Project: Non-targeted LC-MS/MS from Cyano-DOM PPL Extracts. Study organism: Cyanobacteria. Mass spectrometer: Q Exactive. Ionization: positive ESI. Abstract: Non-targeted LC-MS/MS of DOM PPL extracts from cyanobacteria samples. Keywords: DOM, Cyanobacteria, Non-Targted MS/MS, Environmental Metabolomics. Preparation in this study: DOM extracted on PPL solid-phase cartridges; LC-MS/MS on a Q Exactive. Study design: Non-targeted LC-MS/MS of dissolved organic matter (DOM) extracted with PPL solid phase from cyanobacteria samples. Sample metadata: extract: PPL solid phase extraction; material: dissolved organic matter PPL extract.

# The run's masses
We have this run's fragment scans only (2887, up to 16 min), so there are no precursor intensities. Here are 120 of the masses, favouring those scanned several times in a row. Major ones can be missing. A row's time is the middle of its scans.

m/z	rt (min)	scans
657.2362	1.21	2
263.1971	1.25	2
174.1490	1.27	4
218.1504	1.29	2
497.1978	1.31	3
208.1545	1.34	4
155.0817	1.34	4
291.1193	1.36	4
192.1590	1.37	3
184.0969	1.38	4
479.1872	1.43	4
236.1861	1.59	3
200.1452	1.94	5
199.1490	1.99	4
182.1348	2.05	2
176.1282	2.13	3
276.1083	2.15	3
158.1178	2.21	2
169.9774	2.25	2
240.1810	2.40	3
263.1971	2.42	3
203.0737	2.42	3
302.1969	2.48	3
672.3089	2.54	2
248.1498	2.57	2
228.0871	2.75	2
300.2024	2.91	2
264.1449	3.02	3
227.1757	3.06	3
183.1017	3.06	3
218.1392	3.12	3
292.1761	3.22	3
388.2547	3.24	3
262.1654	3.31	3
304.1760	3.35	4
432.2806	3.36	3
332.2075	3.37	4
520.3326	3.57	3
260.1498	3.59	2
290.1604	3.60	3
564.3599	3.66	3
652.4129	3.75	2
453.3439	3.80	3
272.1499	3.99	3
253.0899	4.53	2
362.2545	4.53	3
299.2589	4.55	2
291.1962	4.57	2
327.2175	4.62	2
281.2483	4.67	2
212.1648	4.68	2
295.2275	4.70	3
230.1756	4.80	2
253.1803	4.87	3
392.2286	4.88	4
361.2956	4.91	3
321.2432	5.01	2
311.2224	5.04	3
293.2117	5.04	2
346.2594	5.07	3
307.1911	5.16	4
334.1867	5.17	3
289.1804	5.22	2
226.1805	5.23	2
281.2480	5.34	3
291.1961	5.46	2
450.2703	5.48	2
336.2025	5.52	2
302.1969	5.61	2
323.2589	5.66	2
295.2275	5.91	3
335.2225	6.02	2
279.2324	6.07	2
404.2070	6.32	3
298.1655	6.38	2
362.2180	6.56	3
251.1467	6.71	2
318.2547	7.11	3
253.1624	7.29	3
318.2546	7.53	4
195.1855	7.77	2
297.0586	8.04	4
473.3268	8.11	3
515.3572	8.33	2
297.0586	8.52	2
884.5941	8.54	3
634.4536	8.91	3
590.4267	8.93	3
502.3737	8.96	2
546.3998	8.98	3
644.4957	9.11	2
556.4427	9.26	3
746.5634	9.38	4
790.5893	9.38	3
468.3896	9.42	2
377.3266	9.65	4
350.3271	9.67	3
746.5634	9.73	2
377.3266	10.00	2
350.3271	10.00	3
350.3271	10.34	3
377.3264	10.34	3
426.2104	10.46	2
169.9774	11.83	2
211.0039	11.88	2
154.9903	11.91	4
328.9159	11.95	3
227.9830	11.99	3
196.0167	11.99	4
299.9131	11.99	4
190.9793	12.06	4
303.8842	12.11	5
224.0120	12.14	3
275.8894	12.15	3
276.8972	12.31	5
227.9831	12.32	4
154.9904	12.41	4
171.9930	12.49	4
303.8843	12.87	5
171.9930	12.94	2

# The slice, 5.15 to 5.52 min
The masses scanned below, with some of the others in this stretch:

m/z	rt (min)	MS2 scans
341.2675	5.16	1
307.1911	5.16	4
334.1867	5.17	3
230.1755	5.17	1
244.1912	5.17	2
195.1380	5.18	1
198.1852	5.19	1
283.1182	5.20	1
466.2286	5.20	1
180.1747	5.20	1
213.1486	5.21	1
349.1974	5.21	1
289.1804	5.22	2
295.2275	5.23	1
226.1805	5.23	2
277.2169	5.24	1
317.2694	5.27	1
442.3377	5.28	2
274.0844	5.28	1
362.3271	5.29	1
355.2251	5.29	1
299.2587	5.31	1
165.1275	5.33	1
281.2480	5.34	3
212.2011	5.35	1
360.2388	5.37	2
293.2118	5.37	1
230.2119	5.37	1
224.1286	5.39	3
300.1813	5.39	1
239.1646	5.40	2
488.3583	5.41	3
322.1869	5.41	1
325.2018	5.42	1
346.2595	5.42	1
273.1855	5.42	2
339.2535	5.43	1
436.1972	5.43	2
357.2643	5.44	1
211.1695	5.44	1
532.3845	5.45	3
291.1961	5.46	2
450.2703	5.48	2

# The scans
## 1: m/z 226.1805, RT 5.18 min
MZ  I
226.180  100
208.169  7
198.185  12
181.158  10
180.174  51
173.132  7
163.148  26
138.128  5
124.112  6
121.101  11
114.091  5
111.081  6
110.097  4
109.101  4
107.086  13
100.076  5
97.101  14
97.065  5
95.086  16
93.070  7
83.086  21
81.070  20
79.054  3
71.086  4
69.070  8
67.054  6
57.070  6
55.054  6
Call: The ion is C13H24NO2+. (p = 1.00).
Peak assignments: m/z 226.180 precursor | m/z 208.169 C13H22NO+ (H2O lost) | m/z 198.185 C12H24NO+ (CO lost) | m/z 181.158 C12H21O+ (CH3NO lost) | m/z 180.174 C12H22N+ (CH2O2 lost) | m/z 173.132 C13H17+ (2 H2O + NH3 lost) | m/z 163.148 C12H19+ (CH5NO2 lost) | m/z 138.128 C9H16N+ (C4H8O2 lost) | m/z 124.112 C8H14N+ (C5H10O2 lost) | m/z 121.101 C9H13+ (C4H11NO2 lost) | m/z 114.091 C6H12NO+ (C7H12O lost) | m/z 111.081 C7H11O+ (C6H13NO lost) | m/z 110.097 C7H12N+ (C6H12O2 lost) | m/z 109.101 C8H13+ (C5H11NO2 lost) | m/z 107.086 C8H11+ (C5H13NO2 lost) | m/z 100.076 C5H10NO+ (C8H14O lost) | m/z 97.101 C7H13+ (C6H11NO2 lost) | m/z 97.065 C6H9O+ (C7H15NO lost) | m/z 95.086 C7H11+ (C6H13NO2 lost) | m/z 93.070 C7H9+ (C6H15NO2 lost) | m/z 83.086 C6H11+ (C7H13NO2 lost) | m/z 81.070 C6H9+ (C7H15NO2 lost) | m/z 79.054 C6H7+ (C7H17NO2 lost) | m/z 71.086 C5H11+ (C8H13NO2 lost) | m/z 69.070 C5H9+ (C8H15NO2 lost) | m/z 67.054 C5H7+ (C8H17NO2 lost) | m/z 57.070 C4H9+ (C9H15NO2 lost) | m/z 55.054 C4H7+ (C9H17NO2 lost)

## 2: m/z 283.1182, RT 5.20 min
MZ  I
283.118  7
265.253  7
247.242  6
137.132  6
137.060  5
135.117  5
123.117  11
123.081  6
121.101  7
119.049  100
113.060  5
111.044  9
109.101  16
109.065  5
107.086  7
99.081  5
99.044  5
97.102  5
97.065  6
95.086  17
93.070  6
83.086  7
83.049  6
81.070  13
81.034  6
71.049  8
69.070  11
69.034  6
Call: C14H19O6+; most likely C14H18O6 as [M+H]+. No structure assigned. (p = 0.80).
Peak assignments: m/z 283.118 precursor | m/z 137.132 C10H17+ (C4H2O6 lost) | m/z 137.060 C8H9O2+ (C6H10O4 lost) | m/z 135.117 C10H15+ (C4H4O6 lost) | m/z 123.117 C9H15+ (C5H4O6 lost) | m/z 123.081 C8H11O+ (C6H8O5 lost) | m/z 121.101 C9H13+ (C5H6O6 lost) | m/z 119.049 C8H7O+ (C6H12O5 lost) | m/z 113.060 C6H9O2+ (C8H10O4 lost) | m/z 111.044 C6H7O2+ (C8H12O4 lost) | m/z 109.101 C8H13+ (C6H6O6 lost) | m/z 109.065 C7H9O+ (C7H10O5 lost) | m/z 107.086 C8H11+ (C6H8O6 lost) | m/z 99.081 C6H11O+ (C8H8O5 lost) | m/z 99.044 C5H7O2+ (C9H12O4 lost) | m/z 97.102 C7H13+ (C7H6O6 lost) | m/z 97.065 C6H9O+ (C8H10O5 lost) | m/z 95.086 C7H11+ (C7H8O6 lost) | m/z 93.070 C7H9+ (C7H10O6 lost) | m/z 83.086 C6H11+ | m/z 83.049 C5H7O+ | m/z 81.070 C6H9+ | m/z 81.034 C5H5O+ | m/z 71.049 C4H7O+ | m/z 69.070 C5H9+ | m/z 69.034 C4H5O+

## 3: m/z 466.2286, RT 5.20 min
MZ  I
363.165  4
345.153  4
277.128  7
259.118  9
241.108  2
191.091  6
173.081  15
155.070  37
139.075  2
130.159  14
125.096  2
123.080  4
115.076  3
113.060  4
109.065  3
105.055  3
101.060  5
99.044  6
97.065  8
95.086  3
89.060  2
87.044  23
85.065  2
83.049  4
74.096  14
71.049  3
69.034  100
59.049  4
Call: Tentatively CC(O)CC(=O)OC(C)CC(=O)OC(C)CC(=O)OC(C)CC(=O)OC(C)CC(=O)O (C20H32O11, [M+NH4]+). (p = 0.64). Class: Carboxylic acids and derivatives.
Structure candidates for C20H32O11 [M+NH4]+, most likely first: CC(O)CC(=O)OC(C)CC(=O)OC(C)CC(=O)OC(C)CC(=O)OC(C)CC(=O)O: 64% | something else: 36%
Peak assignments: m/z 345.153 C16H25O8+ (C4H11NO3 lost) | m/z 277.128 C12H21O7+ (C8H15NO4 lost) | m/z 259.118 C12H19O6+ | m/z 191.091 C8H15O5+ | m/z 173.081 C8H13O4+ | m/z 155.070 C8H11O3+ | m/z 123.080 C8H11O+ | m/z 101.060 C5H9O2+ | m/z 99.044 C5H7O2+ | m/z 97.065 C6H9O+ | m/z 87.044 C4H7O2+ | m/z 83.049 C5H7O+ | m/z 69.034 C4H5O+

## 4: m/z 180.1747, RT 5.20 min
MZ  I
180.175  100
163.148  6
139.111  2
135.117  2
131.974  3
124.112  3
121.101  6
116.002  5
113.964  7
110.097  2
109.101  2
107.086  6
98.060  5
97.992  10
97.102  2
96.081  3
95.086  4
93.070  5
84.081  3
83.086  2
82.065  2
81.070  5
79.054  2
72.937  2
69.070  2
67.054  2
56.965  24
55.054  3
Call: The ion is C12H22N+. Possibly formed in the source.

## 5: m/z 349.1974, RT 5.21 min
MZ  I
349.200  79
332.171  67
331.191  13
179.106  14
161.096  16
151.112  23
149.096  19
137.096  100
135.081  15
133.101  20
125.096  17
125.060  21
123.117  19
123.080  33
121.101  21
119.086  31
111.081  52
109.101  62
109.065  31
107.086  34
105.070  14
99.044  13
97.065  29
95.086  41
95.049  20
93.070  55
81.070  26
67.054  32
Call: C18H30NaO5+; most likely C18H30O5 as [M+Na]+. No structure assigned. This ion alone may not settle the call. (p = 0.79).
Peak assignments: m/z 349.200 precursor | m/z 179.106 C11H15O2+ (C7H15NaO3 lost) | m/z 161.096 C11H13O+ | m/z 151.112 C10H15O+ (C8H15NaO4 lost) | m/z 149.096 C10H13O+ | m/z 137.096 C9H13O+ | m/z 135.081 C9H11O+ | m/z 133.101 C10H13+ | m/z 125.096 C8H13O+ | m/z 125.060 C7H9O2+ | m/z 123.117 C9H15+ | m/z 123.080 C8H11O+ | m/z 121.101 C9H13+ | m/z 119.086 C9H11+ | m/z 111.081 C7H11O+ | m/z 109.101 C8H13+ | m/z 109.065 C7H9O+ | m/z 107.086 C8H11+ | m/z 105.070 C8H9+ | m/z 99.044 C5H7O2+ | m/z 97.065 C6H9O+ | m/z 95.086 C7H11+ | m/z 95.049 C6H7O+ | m/z 93.070 C7H9+ | m/z 81.070 C6H9+ | m/z 67.054 C5H7+

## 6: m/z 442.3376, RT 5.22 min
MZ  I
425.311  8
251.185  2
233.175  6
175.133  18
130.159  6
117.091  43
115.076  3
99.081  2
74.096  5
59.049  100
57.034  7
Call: Likely PPG (7), CC(O)COC(C)COC(C)COC(C)COC(C)COC(C)COC(C)CO (C21H44O8, [M+NH4]+). (p = 0.86). Class: Organooxygen compounds.
Structure candidates for C21H44O8 [M+NH4]+, most likely first: PPG (7), CC(O)COC(C)COC(C)COC(C)COC(C)COC(C)COC(C)CO: 86% | CC(O)COCC(C)OCC(C)OCC(C)OCC(C)OCC(C)OCC(C)O: 3% | something else: 11%
Peak assignments: m/z 425.311 C21H45O8+ (NH3 lost) | m/z 233.175 C12H25O4+ | m/z 175.133 C9H19O3+ | m/z 117.091 C6H13O2+ | m/z 59.049 C3H7O+ | m/z 57.034 C3H5O+

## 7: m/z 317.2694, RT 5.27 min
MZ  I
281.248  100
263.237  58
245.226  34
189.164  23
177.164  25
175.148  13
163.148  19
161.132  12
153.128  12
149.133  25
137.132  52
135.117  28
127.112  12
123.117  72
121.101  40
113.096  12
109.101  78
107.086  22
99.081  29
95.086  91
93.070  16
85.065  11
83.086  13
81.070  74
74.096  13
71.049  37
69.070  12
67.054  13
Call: C18H37O4+; most likely C18H36O4 as [M+H]+. No structure assigned. (p = 0.96).
Peak assignments: m/z 281.248 C18H33O2+ (2 H2O lost) | m/z 263.237 C18H31O+ (3 H2O lost) | m/z 245.226 C18H29+ | m/z 163.148 C12H19+ | m/z 161.132 C12H17+ | m/z 153.128 C10H17O+ | m/z 149.133 C11H17+ | m/z 137.132 C10H17+ | m/z 135.117 C10H15+ | m/z 127.112 C8H15O+ (C10H22O3 lost) | m/z 123.117 C9H15+ | m/z 121.101 C9H13+ | m/z 113.096 C7H13O+ | m/z 109.101 C8H13+ | m/z 107.086 C8H11+ | m/z 99.081 C6H11O+ | m/z 95.086 C7H11+ | m/z 93.070 C7H9+ | m/z 85.065 C5H9O+ | m/z 83.086 C6H11+ | m/z 81.070 C6H9+ | m/z 71.049 C4H7O+ | m/z 69.070 C5H9+ | m/z 67.054 C5H7+

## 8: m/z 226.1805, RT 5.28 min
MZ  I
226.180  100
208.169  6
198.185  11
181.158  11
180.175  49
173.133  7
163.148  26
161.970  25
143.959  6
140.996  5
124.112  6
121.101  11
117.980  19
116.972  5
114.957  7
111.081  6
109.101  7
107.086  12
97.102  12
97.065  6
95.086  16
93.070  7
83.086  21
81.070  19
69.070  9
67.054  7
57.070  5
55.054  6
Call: The ion is C13H24NO2+. (p = 1.00).
Peak assignments: m/z 226.180 precursor | m/z 208.169 C13H22NO+ (H2O lost) | m/z 198.185 C12H24NO+ (CO lost) | m/z 181.158 C12H21O+ (CH3NO lost) | m/z 180.175 C12H22N+ (CH2O2 lost) | m/z 173.133 C13H17+ (2 H2O + NH3 lost) | m/z 163.148 C12H19+ (CH5NO2 lost) | m/z 124.112 C8H14N+ (C5H10O2 lost) | m/z 121.101 C9H13+ (C4H11NO2 lost) | m/z 111.081 C7H11O+ (C6H13NO lost) | m/z 109.101 C8H13+ (C5H11NO2 lost) | m/z 107.086 C8H11+ (C5H13NO2 lost) | m/z 97.102 C7H13+ (C6H11NO2 lost) | m/z 97.065 C6H9O+ (C7H15NO lost) | m/z 95.086 C7H11+ (C6H13NO2 lost) | m/z 93.070 C7H9+ (C6H15NO2 lost) | m/z 83.086 C6H11+ (C7H13NO2 lost) | m/z 81.070 C6H9+ (C7H15NO2 lost) | m/z 69.070 C5H9+ (C8H15NO2 lost) | m/z 67.054 C5H7+ (C8H17NO2 lost) | m/z 57.070 C4H9+ (C9H15NO2 lost) | m/z 55.054 C4H7+ (C9H17NO2 lost)

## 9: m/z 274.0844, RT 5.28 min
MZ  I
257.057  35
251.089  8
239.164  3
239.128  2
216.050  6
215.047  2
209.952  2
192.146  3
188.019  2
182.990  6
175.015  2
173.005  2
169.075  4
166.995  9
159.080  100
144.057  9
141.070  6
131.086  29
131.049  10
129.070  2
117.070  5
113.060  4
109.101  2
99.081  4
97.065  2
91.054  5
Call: Ion formula probably C11H17NO5P+. (p = 0.65).
Peak assignments: m/z 257.057 C11H14O5P+ (NH3 lost) | m/z 141.070 C11H9+ | m/z 131.086 C10H11+ (CH6NO5P lost) | m/z 131.049 C9H7O+ | m/z 117.070 C9H9+ (C2H8NO5P lost) | m/z 113.060 C6H9O2+ (C5H8NO3P lost) | m/z 99.081 C6H11O+ (C5H6NO4P lost) | m/z 91.054 C7H7+ (C4H10NO5P lost)

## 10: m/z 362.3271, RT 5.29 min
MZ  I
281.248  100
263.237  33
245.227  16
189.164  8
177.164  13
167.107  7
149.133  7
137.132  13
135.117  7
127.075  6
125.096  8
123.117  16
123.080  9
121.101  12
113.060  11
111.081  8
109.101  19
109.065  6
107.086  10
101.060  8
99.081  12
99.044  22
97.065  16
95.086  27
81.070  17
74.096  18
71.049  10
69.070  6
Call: C20H44NO4+; most likely C20H40O4 as [M+NH4]+. No structure assigned. (p = 0.82).
Peak assignments: m/z 281.248 C18H33O2+ | m/z 263.237 C18H31O+ | m/z 245.227 C18H29+ | m/z 189.164 C14H21+ | m/z 177.164 C13H21+ | m/z 167.107 C10H15O2+ | m/z 149.133 C11H17+ | m/z 137.132 C10H17+ | m/z 135.117 C10H15+ | m/z 127.075 C7H11O2+ | m/z 125.096 C8H13O+ | m/z 123.117 C9H15+ | m/z 123.080 C8H11O+ | m/z 121.101 C9H13+ | m/z 113.060 C6H9O2+ | m/z 111.081 C7H11O+ | m/z 109.101 C8H13+ | m/z 109.065 C7H9O+ | m/z 107.086 C8H11+ | m/z 101.060 C5H9O2+ | m/z 99.081 C6H11O+ | m/z 99.044 C5H7O2+ | m/z 97.065 C6H9O+ | m/z 95.086 C7H11+ | m/z 81.070 C6H9+ | m/z 71.049 C4H7O+ | m/z 69.070 C5H9+

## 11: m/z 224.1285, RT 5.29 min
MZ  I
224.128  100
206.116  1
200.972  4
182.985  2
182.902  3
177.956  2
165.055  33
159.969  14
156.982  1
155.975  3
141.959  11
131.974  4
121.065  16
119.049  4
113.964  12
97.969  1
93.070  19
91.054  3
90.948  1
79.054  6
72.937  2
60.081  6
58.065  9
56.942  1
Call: The ion is C12H18NO3+. (p = 1.00).
Peak assignments: m/z 224.128 precursor | m/z 165.055 C9H9O3+ (C3H9N lost) | m/z 121.065 C8H9O+ (C4H9NO2 lost) | m/z 119.049 C8H7O+ (C4H11NO2 lost) | m/z 93.070 C7H9+ (C5H9NO3 lost) | m/z 91.054 C7H7+ (C5H11NO3 lost) | m/z 79.054 C6H7+ (C6H11NO3 lost) | m/z 60.081 C3H10N+ (C9H8O3 lost) | m/z 58.065 C3H8N+ (C9H10O3 lost)

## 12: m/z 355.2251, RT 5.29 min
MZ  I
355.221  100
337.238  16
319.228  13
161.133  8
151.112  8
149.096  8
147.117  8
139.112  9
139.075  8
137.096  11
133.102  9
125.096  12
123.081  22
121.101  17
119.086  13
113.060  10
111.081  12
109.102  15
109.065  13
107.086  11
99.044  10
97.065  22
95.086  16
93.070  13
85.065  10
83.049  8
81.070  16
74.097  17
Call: Elutes with scan 7, and the two masses fit one molecule, C18H36O4, as [M+H]+ there and [M+K]+ here. Going by this scan only: By mass alone: 161.133 C12H17+, 151.112 C10H15O+, 149.096 C10H13O+, 147.117 C11H15+, 139.112 C9H15O+, 133.102 C10H13+, 123.081 C8H11O+, 121.101 C9H13+, 119.086 C9H11+, 113.060 C6H9O2+, 111.081 C7H11O+, 109.102 C8H13+, 109.065 C7H9O+, 107.086 C8H11+, 99.044 C5H7O2+, 97.065 C6H9O+, 95.086 C7H11+, 93.070 C7H9+, 85.065 C5H9O+, 83.049 C5H7O+, 81.070 C6H9+, 74.097 C4H12N+.

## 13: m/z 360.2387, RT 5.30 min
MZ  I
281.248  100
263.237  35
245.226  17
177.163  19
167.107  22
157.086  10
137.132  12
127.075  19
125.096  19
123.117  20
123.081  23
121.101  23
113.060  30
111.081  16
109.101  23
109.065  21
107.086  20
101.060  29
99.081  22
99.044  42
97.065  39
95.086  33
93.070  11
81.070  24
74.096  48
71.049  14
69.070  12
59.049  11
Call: The ion is C18H34NO6+. A better scan would help confirm this. (p = 0.91).
Peak assignments: m/z 177.163 C13H21+ (C5H13NO6 lost) | m/z 167.107 C10H15O2+ (C8H19NO4 lost) | m/z 157.086 C8H13O3+ | m/z 137.132 C10H17+ | m/z 127.075 C7H11O2+ | m/z 125.096 C8H13O+ | m/z 123.117 C9H15+ | m/z 123.081 C8H11O+ | m/z 121.101 C9H13+ | m/z 113.060 C6H9O2+ | m/z 111.081 C7H11O+ | m/z 109.101 C8H13+ | m/z 109.065 C7H9O+ | m/z 107.086 C8H11+ | m/z 101.060 C5H9O2+ | m/z 99.081 C6H11O+ | m/z 99.044 C5H7O2+ | m/z 97.065 C6H9O+ | m/z 95.086 C7H11+ | m/z 93.070 C7H9+ | m/z 81.070 C6H9+ | m/z 71.049 C4H7O+ | m/z 69.070 C5H9+ | m/z 59.049 C3H7O+

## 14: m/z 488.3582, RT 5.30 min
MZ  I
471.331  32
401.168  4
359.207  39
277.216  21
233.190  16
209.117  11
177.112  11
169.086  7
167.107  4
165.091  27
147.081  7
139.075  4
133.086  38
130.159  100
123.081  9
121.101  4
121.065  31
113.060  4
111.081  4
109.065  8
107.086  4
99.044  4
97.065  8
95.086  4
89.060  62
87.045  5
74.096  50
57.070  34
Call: Ion formula probably C26H50NO7+. (p = 0.90).
Peak assignments: m/z 471.331 C26H47O7+ (NH3 lost) | m/z 359.207 C18H31O7+ (C8H19N lost) | m/z 233.190 C16H25O+ | m/z 209.117 C12H17O3+ | m/z 169.086 C9H13O3+ | m/z 165.091 C10H13O2+ | m/z 147.081 C10H11O+ | m/z 139.075 C8H11O2+ | m/z 123.081 C8H11O+ | m/z 121.101 C9H13+ | m/z 121.065 C8H9O+ | m/z 111.081 C7H11O+ | m/z 109.065 C7H9O+ | m/z 99.044 C5H7O2+ | m/z 97.065 C6H9O+ | m/z 87.045 C4H7O2+ | m/z 57.070 C4H9+

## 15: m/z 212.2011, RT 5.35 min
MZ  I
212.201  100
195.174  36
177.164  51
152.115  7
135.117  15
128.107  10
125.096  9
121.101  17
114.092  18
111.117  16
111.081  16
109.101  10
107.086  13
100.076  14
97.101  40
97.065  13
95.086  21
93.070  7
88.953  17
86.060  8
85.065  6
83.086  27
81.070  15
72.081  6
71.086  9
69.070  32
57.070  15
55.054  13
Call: The ion is C13H26NO+. (p = 1.00).
Peak assignments: m/z 212.201 precursor | m/z 195.174 C13H23O+ (NH3 lost) | m/z 177.164 C13H21+ (H2O + NH3 lost) | m/z 135.117 C10H15+ | m/z 128.107 C7H14NO+ (C6H12 lost) | m/z 125.096 C8H13O+ (C5H13N lost) | m/z 114.092 C6H12NO+ (C7H14 lost) | m/z 111.117 C8H15+ (C5H11NO lost) | m/z 111.081 C7H11O+ (C6H15N lost) | m/z 109.101 C8H13+ (C5H13NO lost) | m/z 107.086 C8H11+ | m/z 100.076 C5H10NO+ (C8H16 lost) | m/z 97.101 C7H13+ (C6H13NO lost) | m/z 97.065 C6H9O+ (C7H17N lost) | m/z 95.086 C7H11+ (C6H15NO lost) | m/z 93.070 C7H9+ | m/z 86.060 C4H8NO+ (C9H18 lost) | m/z 85.065 C5H9O+ (C8H17N lost) | m/z 83.086 C6H11+ (C7H15NO lost) | m/z 81.070 C6H9+ (C7H17NO lost) | m/z 72.081 C4H10N+ (C9H16O lost) | m/z 71.086 C5H11+ (C8H15NO lost) | m/z 69.070 C5H9+ (C8H17NO lost) | m/z 57.070 C4H9+ (C9H17NO lost) | m/z 55.054 C4H7+ (C9H19NO lost)

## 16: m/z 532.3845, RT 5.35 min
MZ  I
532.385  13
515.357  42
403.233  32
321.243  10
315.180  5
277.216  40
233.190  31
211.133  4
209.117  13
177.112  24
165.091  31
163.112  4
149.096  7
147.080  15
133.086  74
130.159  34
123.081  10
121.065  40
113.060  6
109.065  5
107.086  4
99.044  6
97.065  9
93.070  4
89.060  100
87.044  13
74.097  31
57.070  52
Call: Ion formula probably C28H54NO8+. (p = 0.83).
Peak assignments: m/z 532.385 precursor | m/z 515.357 C28H51O8+ (NH3 lost) | m/z 403.233 C20H35O8+ (C8H19N lost) | m/z 315.180 C16H27O6+ | m/z 277.216 C18H29O2+ | m/z 233.190 C16H25O+ | m/z 209.117 C12H17O3+ | m/z 165.091 C10H13O2+ | m/z 149.096 C10H13O+ | m/z 147.080 C10H11O+ | m/z 123.081 C8H11O+ | m/z 121.065 C8H9O+ | m/z 113.060 C6H9O2+ | m/z 109.065 C7H9O+ | m/z 99.044 C5H7O2+ | m/z 97.065 C6H9O+ | m/z 93.070 C7H9+ | m/z 87.044 C4H7O2+ | m/z 57.070 C4H9+

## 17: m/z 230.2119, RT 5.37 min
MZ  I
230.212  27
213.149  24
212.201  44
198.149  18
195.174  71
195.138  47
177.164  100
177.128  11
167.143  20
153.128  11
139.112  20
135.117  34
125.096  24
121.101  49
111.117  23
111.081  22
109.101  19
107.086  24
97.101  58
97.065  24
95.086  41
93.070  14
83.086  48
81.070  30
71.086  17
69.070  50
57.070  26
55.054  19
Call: The ion is C13H28NO2+. (p = 0.99). Class: Fatty Acyls.
Peak assignments: m/z 230.212 precursor | m/z 212.201 C13H26NO+ (H2O lost) | m/z 195.174 C13H23O+ (H2O + NH3 lost) | m/z 177.164 C13H21+ (2 H2O + NH3 lost) | m/z 167.143 C11H19O+ | m/z 153.128 C10H17O+ | m/z 135.117 C10H15+ | m/z 125.096 C8H13O+ | m/z 121.101 C9H13+ | m/z 111.117 C8H15+ (C5H13NO2 lost) | m/z 111.081 C7H11O+ | m/z 109.101 C8H13+ | m/z 107.086 C8H11+ | m/z 97.101 C7H13+ (C6H15NO2 lost) | m/z 97.065 C6H9O+ | m/z 95.086 C7H11+ | m/z 93.070 C7H9+ | m/z 83.086 C6H11+ (C7H17NO2 lost) | m/z 81.070 C6H9+ | m/z 71.086 C5H11+ (C8H17NO2 lost) | m/z 69.070 C5H9+ (C8H19NO2 lost) | m/z 57.070 C4H9+ (C9H19NO2 lost) | m/z 55.054 C4H7+ (C9H21NO2 lost)

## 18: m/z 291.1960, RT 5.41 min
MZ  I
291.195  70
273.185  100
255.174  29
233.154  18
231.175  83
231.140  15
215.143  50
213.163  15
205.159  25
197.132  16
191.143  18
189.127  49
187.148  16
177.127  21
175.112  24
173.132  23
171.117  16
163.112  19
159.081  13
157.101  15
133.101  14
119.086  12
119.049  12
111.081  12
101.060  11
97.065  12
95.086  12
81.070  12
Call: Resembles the [M+H]+ spectrum of androstanedione (CC12CCC3C(CCC4CC(=O)CCC43C)C1CCC2=O, m/z 289.2162); the precursor differs by +O -CH2. That gives C18H26O3 ([M+H]+). The link is tentative.
Peak assignments: m/z 291.195 precursor | m/z 273.185 C18H25O2+ (H2O lost) | m/z 255.174 C18H23O+ (2 H2O lost) | m/z 233.154 C15H21O2+ (C3H6O lost) | m/z 231.175 C16H23O+ (C2H4O2 lost) | m/z 215.143 C15H19O+ (C3H8O2 lost) | m/z 213.163 C16H21+ (C2H6O3 lost) | m/z 197.132 C15H17+ | m/z 191.143 C13H19O+ (C5H8O2 lost) | m/z 189.127 C13H17O+ (C5H10O2 lost) | m/z 187.148 C14H19+ (C4H8O3 lost) | m/z 177.127 C12H17O+ (C6H10O2 lost) | m/z 175.112 C12H15O+ (C6H12O2 lost) | m/z 173.132 C13H17+ (C5H10O3 lost) | m/z 171.117 C13H15+ (C5H12O3 lost) | m/z 163.112 C11H15O+ (C7H12O2 lost) | m/z 159.081 C11H11O+ (C7H16O2 lost) | m/z 157.101 C12H13+ (C6H14O3 lost) | m/z 133.101 C10H13+ (C8H14O3 lost) | m/z 119.086 C9H11+ (C9H16O3 lost) | m/z 111.081 C7H11O+ (C11H16O2 lost) | m/z 101.060 C5H9O2+ (C13H18O lost) | m/z 97.065 C6H9O+ (C12H18O2 lost) | m/z 95.086 C7H11+ (C11H16O3 lost) | m/z 81.070 C6H9+

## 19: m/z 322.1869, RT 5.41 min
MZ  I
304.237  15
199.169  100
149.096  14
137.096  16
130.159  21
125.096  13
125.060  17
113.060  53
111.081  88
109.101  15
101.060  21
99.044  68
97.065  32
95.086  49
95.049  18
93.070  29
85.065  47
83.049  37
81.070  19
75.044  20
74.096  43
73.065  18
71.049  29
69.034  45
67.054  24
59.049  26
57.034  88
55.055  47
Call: Ion formula probably C14H28NO7+. (p = 0.88).
Peak assignments: m/z 199.169 C12H23O2+ (C2H5NO5 lost) | m/z 149.096 C10H13O+ | m/z 137.096 C9H13O+ | m/z 125.096 C8H13O+ (C6H15NO6 lost) | m/z 125.060 C7H9O2+ | m/z 113.060 C6H9O2+ | m/z 111.081 C7H11O+ | m/z 109.101 C8H13+ | m/z 101.060 C5H9O2+ | m/z 99.044 C5H7O2+ | m/z 97.065 C6H9O+ | m/z 95.086 C7H11+ | m/z 95.049 C6H7O+ | m/z 93.070 C7H9+ | m/z 85.065 C5H9O+ | m/z 83.049 C5H7O+ | m/z 81.070 C6H9+ | m/z 75.044 C3H7O2+ | m/z 73.065 C4H9O+ | m/z 71.049 C4H7O+ | m/z 69.034 C4H5O+ | m/z 67.054 C5H7+ | m/z 59.049 C3H7O+ | m/z 57.034 C3H5O+ | m/z 55.055 C4H7+

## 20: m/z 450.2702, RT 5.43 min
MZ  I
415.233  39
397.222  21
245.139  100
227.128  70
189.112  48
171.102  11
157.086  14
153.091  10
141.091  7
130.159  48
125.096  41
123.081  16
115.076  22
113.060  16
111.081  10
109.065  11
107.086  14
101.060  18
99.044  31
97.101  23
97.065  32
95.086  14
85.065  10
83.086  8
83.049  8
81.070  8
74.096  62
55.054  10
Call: The ion is C21H40NO9+. (p = 0.93). Class: Glycerolipids.
Peak assignments: m/z 415.233 C21H35O8+ (H2O + NH3 lost) | m/z 397.222 C21H33O7+ (2 H2O + NH3 lost) | m/z 245.139 C12H21O5+ | m/z 227.128 C12H19O4+ | m/z 189.112 C9H17O4+ | m/z 171.102 C9H15O3+ | m/z 157.086 C8H13O3+ | m/z 153.091 C9H13O2+ | m/z 141.091 C8H13O2+ | m/z 125.096 C8H13O+ | m/z 123.081 C8H11O+ | m/z 115.076 C6H11O2+ | m/z 113.060 C6H9O2+ | m/z 111.081 C7H11O+ | m/z 109.065 C7H9O+ | m/z 107.086 C8H11+ | m/z 101.060 C5H9O2+ | m/z 99.044 C5H7O2+ | m/z 97.101 C7H13+ | m/z 97.065 C6H9O+ | m/z 95.086 C7H11+ | m/z 85.065 C5H9O+ | m/z 83.086 C6H11+ | m/z 83.049 C5H7O+ | m/z 81.070 C6H9+ | m/z 55.054 C4H7+

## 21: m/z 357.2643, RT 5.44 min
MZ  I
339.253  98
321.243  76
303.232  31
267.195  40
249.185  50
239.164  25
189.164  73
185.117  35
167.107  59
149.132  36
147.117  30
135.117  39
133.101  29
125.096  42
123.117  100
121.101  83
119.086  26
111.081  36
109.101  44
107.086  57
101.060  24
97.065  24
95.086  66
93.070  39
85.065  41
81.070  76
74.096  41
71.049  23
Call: C20H37O5+; most likely C20H36O5 as [M+H]+. No structure assigned. (p = 0.82).
Peak assignments: m/z 339.253 C20H35O4+ (H2O lost) | m/z 321.243 C20H33O3+ (2 H2O lost) | m/z 303.232 C20H31O2+ (3 H2O lost) | m/z 267.195 C16H27O3+ (C4H10O2 lost) | m/z 239.164 C14H23O3+ (C6H14O2 lost) | m/z 189.164 C14H21+ | m/z 185.117 C10H17O3+ (C10H20O2 lost) | m/z 167.107 C10H15O2+ (C10H22O3 lost) | m/z 149.132 C11H17+ | m/z 147.117 C11H15+ | m/z 135.117 C10H15+ | m/z 133.101 C10H13+ | m/z 125.096 C8H13O+ | m/z 123.117 C9H15+ | m/z 121.101 C9H13+ | m/z 119.086 C9H11+ | m/z 111.081 C7H11O+ | m/z 109.101 C8H13+ | m/z 107.086 C8H11+ | m/z 101.060 C5H9O2+ | m/z 97.065 C6H9O+ | m/z 95.086 C7H11+ | m/z 93.070 C7H9+ | m/z 85.065 C5H9O+ | m/z 81.070 C6H9+ | m/z 71.049 C4H7O+

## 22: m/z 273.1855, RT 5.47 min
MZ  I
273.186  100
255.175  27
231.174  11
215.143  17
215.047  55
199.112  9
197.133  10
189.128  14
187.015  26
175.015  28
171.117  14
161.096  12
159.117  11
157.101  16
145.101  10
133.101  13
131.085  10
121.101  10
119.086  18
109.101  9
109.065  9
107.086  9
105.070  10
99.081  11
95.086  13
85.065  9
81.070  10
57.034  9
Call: Comes out with scan 18, and together they fit one molecule, C18H26O3, as [M+H]+ there and [M+H-H2O]+ here. So this ion is probably C18H25O2+.
Peak assignments: m/z 273.186 precursor | m/z 255.175 C18H23O+ (H2O lost) | m/z 231.174 C16H23O+ (C2H2O lost) | m/z 215.143 C15H19O+ (C3H6O lost) | m/z 199.112 C14H15O+ (C4H10O lost) | m/z 197.133 C15H17+ (C3H8O2 lost) | m/z 189.128 C13H17O+ (C5H8O lost) | m/z 171.117 C13H15+ (C5H10O2 lost) | m/z 161.096 C11H13O+ (C7H12O lost) | m/z 159.117 C12H15+ (C6H10O2 lost) | m/z 157.101 C12H13+ (C6H12O2 lost) | m/z 145.101 C11H13+ (C7H12O2 lost) | m/z 133.101 C10H13+ (C8H12O2 lost) | m/z 131.085 C10H11+ (C8H14O2 lost) | m/z 121.101 C9H13+ (C9H12O2 lost) | m/z 119.086 C9H11+ (C9H14O2 lost) | m/z 109.101 C8H13+ (C10H12O2 lost) | m/z 109.065 C7H9O+ (C11H16O lost) | m/z 107.086 C8H11+ (C10H14O2 lost) | m/z 105.070 C8H9+ (C10H16O2 lost) | m/z 99.081 C6H11O+ (C12H14O lost) | m/z 95.086 C7H11+ (C11H14O2 lost) | m/z 85.065 C5H9O+ (C13H16O lost) | m/z 81.070 C6H9+ (C12H16O2 lost) | m/z 57.034 C3H5O+

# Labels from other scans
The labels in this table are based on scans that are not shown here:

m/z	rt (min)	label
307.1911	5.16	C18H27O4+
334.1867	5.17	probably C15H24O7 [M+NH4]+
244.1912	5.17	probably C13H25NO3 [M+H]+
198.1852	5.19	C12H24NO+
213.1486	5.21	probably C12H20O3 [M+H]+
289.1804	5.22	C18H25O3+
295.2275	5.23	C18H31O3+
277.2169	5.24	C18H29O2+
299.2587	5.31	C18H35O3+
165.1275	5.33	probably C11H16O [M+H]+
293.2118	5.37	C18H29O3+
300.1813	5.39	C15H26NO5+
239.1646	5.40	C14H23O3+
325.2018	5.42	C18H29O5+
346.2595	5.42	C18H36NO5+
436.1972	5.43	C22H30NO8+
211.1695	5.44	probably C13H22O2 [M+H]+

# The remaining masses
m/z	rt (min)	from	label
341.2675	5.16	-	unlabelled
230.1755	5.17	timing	probably [M+NH4]+ of the molecule that gives 213.1486 (C12H20O3)
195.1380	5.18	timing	probably [M+H-H2O]+ of the molecule that gives 213.1486 (C12H20O3)
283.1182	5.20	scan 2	probably C14H18O6 [M+H]+
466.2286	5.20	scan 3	tentatively CC(O)CC(=O)OC(C)CC(=O)OC(C)CC(=O)OC(C)CC(=O)OC(C)CC(=O)O, C20H32O11 [M+NH4]+
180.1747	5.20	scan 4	probably C12H22N+
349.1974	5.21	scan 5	probably C18H30O5 [M+Na]+
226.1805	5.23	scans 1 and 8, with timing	probably [M+H-H2O]+ of the molecule that gives 244.1912 (C13H25NO3)
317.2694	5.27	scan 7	probably C18H36O4 [M+H]+
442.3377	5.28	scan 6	likely PPG (7), C21H44O8 [M+NH4]+, usually a lab contaminant
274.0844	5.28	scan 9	tentatively C11H17NO5P+
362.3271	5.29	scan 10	probably C20H40O4 [M+NH4]+
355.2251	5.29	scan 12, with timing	probably [M+K]+ of the molecule that gives 317.2694 (C18H36O4)
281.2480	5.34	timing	probably [M+H-2H2O]+ of the molecule that gives 317.2694 (C18H36O4)
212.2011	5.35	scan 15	C13H26NO+
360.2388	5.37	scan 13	probably C18H34NO6+
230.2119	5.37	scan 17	C13H28NO2+
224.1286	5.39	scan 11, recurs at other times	C12H18NO3+ (perhaps background, or a peak's tail)
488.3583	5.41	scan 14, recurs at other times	tentatively C26H50NO7+ (perhaps background, or a peak's tail)
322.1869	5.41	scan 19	tentatively C14H28NO7+
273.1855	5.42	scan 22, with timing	probably [M+H-H2O]+ of the molecule that gives 291.1961 (C18H26O3)
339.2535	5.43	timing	probably [M+H-H2O]+ of the molecule that gives 357.2643 (C20H36O5)
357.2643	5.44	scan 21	probably C20H36O5 [M+H]+
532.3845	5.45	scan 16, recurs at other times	tentatively C28H54NO8+ (perhaps background, or a peak's tail)
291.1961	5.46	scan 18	probably C18H26O3 [M+H]+
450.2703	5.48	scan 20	C21H40NO9+

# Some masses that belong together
- At 5.17 min, 2 masses probably come from one molecule, C13H25NO3: 244.1912 [M+H]+ and 226.1805 [M+H-H2O]+.
- At 5.21 min, 3 masses probably come from one molecule, C12H20O3: 213.1486 [M+H]+, 230.1755 [M+NH4]+ and 195.1380 [M+H-H2O]+.
- At 5.27 min, 3 masses probably come from one molecule, C18H36O4: 317.2694 [M+H]+, 355.2251 [M+K]+ and 281.2480 [M+H-2H2O]+.
- At 5.44 min, 2 masses probably come from one molecule, C20H36O5: 357.2643 [M+H]+ and 339.2535 [M+H-H2O]+.
- At 5.46 min, 2 masses probably come from one molecule, C18H26O3: 291.1961 [M+H]+ and 273.1855 [M+H-H2O]+.